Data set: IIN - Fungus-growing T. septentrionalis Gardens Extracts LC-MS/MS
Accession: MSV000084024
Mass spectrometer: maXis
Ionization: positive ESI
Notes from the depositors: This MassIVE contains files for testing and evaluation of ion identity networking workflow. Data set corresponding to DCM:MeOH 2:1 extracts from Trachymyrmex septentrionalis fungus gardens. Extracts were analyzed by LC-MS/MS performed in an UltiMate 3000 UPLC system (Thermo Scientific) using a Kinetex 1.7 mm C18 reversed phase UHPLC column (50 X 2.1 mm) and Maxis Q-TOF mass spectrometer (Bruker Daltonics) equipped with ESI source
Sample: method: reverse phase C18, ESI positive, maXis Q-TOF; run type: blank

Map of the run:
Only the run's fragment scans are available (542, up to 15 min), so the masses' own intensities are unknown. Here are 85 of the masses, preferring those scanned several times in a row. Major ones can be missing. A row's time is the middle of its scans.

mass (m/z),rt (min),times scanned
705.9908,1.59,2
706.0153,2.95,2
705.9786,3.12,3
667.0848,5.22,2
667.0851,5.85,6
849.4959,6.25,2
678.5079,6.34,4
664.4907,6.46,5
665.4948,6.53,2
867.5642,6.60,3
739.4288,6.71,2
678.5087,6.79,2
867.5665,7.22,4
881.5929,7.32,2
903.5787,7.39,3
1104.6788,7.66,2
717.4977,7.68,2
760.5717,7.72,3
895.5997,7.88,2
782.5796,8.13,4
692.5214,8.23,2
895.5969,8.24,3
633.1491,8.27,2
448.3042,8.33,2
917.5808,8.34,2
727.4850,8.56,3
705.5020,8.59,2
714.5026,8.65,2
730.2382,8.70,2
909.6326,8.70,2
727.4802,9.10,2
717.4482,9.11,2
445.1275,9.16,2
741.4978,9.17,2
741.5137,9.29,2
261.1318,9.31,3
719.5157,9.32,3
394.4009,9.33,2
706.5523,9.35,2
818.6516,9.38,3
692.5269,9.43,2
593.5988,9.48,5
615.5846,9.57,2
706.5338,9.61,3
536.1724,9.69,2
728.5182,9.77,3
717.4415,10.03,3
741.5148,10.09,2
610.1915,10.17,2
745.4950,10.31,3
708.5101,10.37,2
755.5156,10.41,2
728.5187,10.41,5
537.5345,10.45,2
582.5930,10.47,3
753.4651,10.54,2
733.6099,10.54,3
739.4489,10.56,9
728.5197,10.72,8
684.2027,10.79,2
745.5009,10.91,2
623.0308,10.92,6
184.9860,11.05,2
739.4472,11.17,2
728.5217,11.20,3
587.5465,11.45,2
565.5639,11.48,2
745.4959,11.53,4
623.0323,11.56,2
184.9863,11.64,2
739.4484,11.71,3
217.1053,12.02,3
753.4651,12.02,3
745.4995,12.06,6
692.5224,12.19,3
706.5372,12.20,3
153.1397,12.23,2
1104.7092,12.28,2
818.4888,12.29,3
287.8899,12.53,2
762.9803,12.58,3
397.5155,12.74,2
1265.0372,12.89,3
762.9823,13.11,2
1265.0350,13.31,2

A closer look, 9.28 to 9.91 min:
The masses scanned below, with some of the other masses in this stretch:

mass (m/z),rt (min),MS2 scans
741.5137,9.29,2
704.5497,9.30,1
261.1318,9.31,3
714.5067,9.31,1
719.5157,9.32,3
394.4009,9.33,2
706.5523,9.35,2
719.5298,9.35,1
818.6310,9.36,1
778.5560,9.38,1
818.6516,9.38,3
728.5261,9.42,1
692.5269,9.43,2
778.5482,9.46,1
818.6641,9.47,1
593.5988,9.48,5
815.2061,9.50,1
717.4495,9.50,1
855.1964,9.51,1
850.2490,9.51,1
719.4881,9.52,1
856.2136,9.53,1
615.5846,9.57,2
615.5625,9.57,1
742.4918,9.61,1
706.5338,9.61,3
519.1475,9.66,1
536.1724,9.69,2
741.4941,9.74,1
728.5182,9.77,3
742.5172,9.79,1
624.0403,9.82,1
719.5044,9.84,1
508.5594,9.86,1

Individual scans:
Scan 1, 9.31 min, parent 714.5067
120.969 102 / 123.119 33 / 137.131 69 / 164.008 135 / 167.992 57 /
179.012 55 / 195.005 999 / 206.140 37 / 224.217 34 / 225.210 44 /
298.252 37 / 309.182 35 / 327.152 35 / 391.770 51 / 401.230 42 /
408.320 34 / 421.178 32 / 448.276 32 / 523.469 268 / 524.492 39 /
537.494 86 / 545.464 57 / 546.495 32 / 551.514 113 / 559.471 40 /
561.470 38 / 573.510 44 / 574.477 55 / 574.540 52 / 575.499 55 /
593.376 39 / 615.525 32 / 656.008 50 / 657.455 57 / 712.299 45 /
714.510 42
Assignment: Tentative composition C39H73NO8P+. A better scan would help confirm this. Confidence 0.83.
Peaks: 120.969: C2H2O4P+ | 137.131: C10H17+ | 195.005: C5H8O6P+ | 401.230: C17H38O8P+ | 523.469: C33H63O4+ | 714.510: precursor

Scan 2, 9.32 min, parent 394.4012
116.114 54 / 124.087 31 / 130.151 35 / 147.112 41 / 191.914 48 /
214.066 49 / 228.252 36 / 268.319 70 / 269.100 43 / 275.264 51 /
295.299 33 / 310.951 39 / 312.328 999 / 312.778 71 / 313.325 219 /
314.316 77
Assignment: Likely formula C26H51NO ([M+H]+, ion C26H52NO+). A better scan would help confirm this. Confidence 0.91.
Peaks: 312.328: C20H42NO+ (C6H10 lost)
Structure candidates for C26H51NO [M+H]+, most likely first: CCCCCCCCCCCCCCCCCCCC(=O)NC1CCCCC1 (in silico), p=11% | other, p=89%

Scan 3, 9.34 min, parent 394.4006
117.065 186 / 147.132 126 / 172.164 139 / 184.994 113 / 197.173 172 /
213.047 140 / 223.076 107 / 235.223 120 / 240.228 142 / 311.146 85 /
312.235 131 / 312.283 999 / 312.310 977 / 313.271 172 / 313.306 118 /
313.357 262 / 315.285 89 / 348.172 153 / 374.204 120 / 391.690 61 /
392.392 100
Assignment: Tentative composition C26H52NO+. A better scan would help confirm this. Much of the strong signal is not assigned to this ion.

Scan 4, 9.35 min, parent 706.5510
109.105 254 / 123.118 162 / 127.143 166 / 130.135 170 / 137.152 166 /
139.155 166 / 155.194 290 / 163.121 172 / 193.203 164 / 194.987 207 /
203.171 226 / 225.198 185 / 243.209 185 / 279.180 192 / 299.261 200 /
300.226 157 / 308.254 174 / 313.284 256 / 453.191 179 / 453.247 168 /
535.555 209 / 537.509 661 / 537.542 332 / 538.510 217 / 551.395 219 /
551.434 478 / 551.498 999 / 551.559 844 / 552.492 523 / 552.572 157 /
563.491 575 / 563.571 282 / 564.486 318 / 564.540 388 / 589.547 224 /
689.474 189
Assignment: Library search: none. No formula scored well. By mass alone: 130.135 C6H16N3+, 123.118 C9H15+.

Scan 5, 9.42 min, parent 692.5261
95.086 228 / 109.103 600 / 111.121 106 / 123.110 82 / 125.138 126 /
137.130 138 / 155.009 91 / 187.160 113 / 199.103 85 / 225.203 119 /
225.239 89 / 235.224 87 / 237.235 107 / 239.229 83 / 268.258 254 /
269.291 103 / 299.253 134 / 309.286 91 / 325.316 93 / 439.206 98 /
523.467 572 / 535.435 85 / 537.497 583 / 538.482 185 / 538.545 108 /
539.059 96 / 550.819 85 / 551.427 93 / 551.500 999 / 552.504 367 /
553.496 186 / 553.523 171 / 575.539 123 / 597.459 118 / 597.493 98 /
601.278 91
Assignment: Probably PE 32:0, C37H74NO8P, as [M+H]+. Confidence 0.74.
Peaks: 95.086: C7H11+ | 538.482: C33H64NO4+ | 551.500: C35H67O4+ | 553.523: C35H69O4+

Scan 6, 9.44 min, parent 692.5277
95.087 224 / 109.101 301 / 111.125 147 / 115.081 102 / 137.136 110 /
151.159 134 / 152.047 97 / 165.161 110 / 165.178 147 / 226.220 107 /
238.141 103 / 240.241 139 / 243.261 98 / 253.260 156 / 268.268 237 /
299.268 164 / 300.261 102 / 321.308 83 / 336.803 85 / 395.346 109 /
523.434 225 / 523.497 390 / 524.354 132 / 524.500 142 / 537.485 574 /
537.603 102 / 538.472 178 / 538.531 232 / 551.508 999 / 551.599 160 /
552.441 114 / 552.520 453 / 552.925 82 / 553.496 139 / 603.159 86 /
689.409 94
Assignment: Tentative composition C37H75NO8P+. A better scan would help confirm this.

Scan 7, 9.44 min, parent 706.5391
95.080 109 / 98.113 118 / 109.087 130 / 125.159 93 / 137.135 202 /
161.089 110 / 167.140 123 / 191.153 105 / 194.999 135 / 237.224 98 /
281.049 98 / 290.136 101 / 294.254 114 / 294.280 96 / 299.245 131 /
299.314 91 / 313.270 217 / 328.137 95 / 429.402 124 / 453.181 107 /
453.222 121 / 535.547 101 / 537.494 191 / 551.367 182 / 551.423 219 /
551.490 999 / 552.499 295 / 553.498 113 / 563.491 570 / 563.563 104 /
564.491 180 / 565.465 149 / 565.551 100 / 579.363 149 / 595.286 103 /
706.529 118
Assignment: Tentative composition C38H77NO8P+. Confidence 0.57.
Peaks: 290.136: C9H25NO7P+ | 294.280: C19H36NO+ | 535.547: C36H71O2+ | 551.367: C28H56O8P+ | 552.499: C34H66NO4+ | 706.529: precursor

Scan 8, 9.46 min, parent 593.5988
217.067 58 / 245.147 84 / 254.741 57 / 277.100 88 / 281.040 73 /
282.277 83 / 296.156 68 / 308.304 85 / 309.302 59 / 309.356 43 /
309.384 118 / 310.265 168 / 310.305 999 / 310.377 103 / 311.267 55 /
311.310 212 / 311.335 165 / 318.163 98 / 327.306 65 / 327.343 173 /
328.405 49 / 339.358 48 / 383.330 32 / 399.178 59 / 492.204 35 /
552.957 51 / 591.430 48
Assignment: Likely formula C38H76N2O2 ([M+H]+, ion C38H77N2O2+). Much of the strong signal is not assigned to this ion.

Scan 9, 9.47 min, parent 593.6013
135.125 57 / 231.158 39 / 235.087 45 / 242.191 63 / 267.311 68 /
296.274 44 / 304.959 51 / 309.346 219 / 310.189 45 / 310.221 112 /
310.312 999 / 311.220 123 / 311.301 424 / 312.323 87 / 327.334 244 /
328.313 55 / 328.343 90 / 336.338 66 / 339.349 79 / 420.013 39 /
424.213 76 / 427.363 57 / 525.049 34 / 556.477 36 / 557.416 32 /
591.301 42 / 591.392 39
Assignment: Tentative composition C38H77N2O2+. A better scan would help confirm this. Much of the strong signal is not assigned to this ion.

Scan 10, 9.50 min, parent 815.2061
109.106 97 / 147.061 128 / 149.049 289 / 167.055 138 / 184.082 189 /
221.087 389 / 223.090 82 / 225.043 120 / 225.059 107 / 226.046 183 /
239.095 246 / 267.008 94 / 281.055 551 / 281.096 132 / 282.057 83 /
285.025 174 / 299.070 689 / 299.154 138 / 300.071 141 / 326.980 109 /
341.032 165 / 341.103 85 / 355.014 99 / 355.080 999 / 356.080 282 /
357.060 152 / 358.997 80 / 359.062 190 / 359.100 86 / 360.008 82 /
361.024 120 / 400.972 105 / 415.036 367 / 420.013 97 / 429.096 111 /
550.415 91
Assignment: Reads as siloxane background ion. A better scan would help confirm this. Confidence 0.87.

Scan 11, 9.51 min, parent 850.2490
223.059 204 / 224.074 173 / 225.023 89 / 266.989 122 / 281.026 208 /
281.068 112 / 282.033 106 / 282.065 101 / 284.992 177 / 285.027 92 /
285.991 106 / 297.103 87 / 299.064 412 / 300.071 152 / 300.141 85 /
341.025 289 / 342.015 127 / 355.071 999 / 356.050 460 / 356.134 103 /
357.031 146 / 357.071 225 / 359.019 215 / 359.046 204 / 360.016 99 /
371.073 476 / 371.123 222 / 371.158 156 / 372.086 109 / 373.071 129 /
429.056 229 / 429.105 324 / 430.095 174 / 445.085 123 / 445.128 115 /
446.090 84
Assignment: Reads as siloxane background ion. A better scan would help confirm this. Confidence 0.93.

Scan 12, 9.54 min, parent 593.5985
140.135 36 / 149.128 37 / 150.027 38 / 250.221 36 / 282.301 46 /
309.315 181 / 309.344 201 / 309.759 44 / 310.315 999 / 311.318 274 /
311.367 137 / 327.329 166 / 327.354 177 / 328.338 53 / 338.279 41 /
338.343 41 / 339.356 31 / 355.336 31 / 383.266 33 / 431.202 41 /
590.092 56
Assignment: Tentative composition C38H77N2O2+. A better scan would help confirm this. Much of the strong signal is not assigned to this ion.

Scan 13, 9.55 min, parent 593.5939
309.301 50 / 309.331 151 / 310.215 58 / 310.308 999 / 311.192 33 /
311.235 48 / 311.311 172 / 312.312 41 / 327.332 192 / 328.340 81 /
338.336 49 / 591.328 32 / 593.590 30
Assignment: Likely formula C38H76N2O2 ([M+H]+, ion C38H77N2O2+). A better scan would help confirm this. Confidence 0.71.
Peaks: 310.308: C20H40NO+
Structure candidates for C38H76N2O2 [M+H]+, most likely first: CCCCCCCCCCCCCCCCCC(=O)NCCNC(=O)CCCCCCCCCCCCCCCCC, p=31% | CC(C)CCCCCCCCCCCCCCC(=O)NCCNC(=O)CCCCCCCCCCCCCCC(C)C, p=5% | other, p=64%

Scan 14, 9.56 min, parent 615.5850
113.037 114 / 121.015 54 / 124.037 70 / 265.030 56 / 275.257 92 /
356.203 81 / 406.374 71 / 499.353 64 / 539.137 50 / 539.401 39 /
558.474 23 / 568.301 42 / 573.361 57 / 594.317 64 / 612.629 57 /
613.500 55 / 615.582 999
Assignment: Ion formula C38H76N2NaO2+; adduct and structure open. This ion alone may not settle the call.

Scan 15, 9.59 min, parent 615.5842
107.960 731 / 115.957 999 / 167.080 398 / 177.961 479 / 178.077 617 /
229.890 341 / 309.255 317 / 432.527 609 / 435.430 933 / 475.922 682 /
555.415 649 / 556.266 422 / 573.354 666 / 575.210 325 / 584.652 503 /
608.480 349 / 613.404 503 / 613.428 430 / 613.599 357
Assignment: Tentative composition C38H76N2NaO2+. This ion alone may not settle the call.

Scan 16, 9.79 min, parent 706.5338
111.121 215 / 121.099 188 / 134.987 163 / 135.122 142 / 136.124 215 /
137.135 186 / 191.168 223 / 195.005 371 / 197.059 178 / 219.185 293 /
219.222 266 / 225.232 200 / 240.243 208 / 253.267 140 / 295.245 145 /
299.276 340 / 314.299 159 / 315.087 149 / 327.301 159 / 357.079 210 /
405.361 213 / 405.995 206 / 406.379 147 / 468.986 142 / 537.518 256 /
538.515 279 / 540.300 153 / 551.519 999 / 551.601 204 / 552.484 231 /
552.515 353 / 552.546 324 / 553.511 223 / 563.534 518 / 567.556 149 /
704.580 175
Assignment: Tentative composition C38H77NO8P+. This spectrum alone may not be enough to confirm it. Confidence 0.51.
Peaks: 195.005: C5H8O6P+ | 197.059: C13H9O2+

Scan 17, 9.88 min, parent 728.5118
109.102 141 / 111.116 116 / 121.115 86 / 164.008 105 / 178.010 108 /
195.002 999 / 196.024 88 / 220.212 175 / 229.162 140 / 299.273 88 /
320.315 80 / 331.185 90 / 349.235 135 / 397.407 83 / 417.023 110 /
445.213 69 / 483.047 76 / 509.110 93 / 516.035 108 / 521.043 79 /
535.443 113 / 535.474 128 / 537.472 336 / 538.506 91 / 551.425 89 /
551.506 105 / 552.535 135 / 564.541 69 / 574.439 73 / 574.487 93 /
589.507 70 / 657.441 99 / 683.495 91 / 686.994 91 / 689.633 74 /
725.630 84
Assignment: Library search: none. No formula scored well. By mass alone: 111.116 C8H15+, 109.102 C8H13+.

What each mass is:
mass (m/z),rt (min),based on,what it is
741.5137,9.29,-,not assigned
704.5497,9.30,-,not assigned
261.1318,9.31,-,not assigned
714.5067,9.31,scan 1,tentatively C39H73NO8P+
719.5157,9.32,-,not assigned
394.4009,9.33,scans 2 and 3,probably C26H51NO [M+H]+
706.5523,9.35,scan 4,not assigned
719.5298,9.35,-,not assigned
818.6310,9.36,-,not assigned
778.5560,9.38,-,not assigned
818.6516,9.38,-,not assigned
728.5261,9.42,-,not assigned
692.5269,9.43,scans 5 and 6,"likely PE 32:0, C37H74NO8P [M+H]+"
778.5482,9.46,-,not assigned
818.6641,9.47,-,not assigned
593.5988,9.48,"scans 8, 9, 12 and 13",probably C38H76N2O2 [M+H]+ (the spectrum may be mixed)
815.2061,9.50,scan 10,probably a siloxane background ion
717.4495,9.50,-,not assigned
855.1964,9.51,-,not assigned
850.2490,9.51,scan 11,probably a siloxane background ion
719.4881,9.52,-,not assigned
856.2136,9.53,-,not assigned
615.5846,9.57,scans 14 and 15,probably C38H76N2NaO2+
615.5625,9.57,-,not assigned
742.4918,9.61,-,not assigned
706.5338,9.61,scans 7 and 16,tentatively C38H77NO8P+
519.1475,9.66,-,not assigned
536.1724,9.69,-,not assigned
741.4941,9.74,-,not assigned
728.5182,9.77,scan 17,not assigned
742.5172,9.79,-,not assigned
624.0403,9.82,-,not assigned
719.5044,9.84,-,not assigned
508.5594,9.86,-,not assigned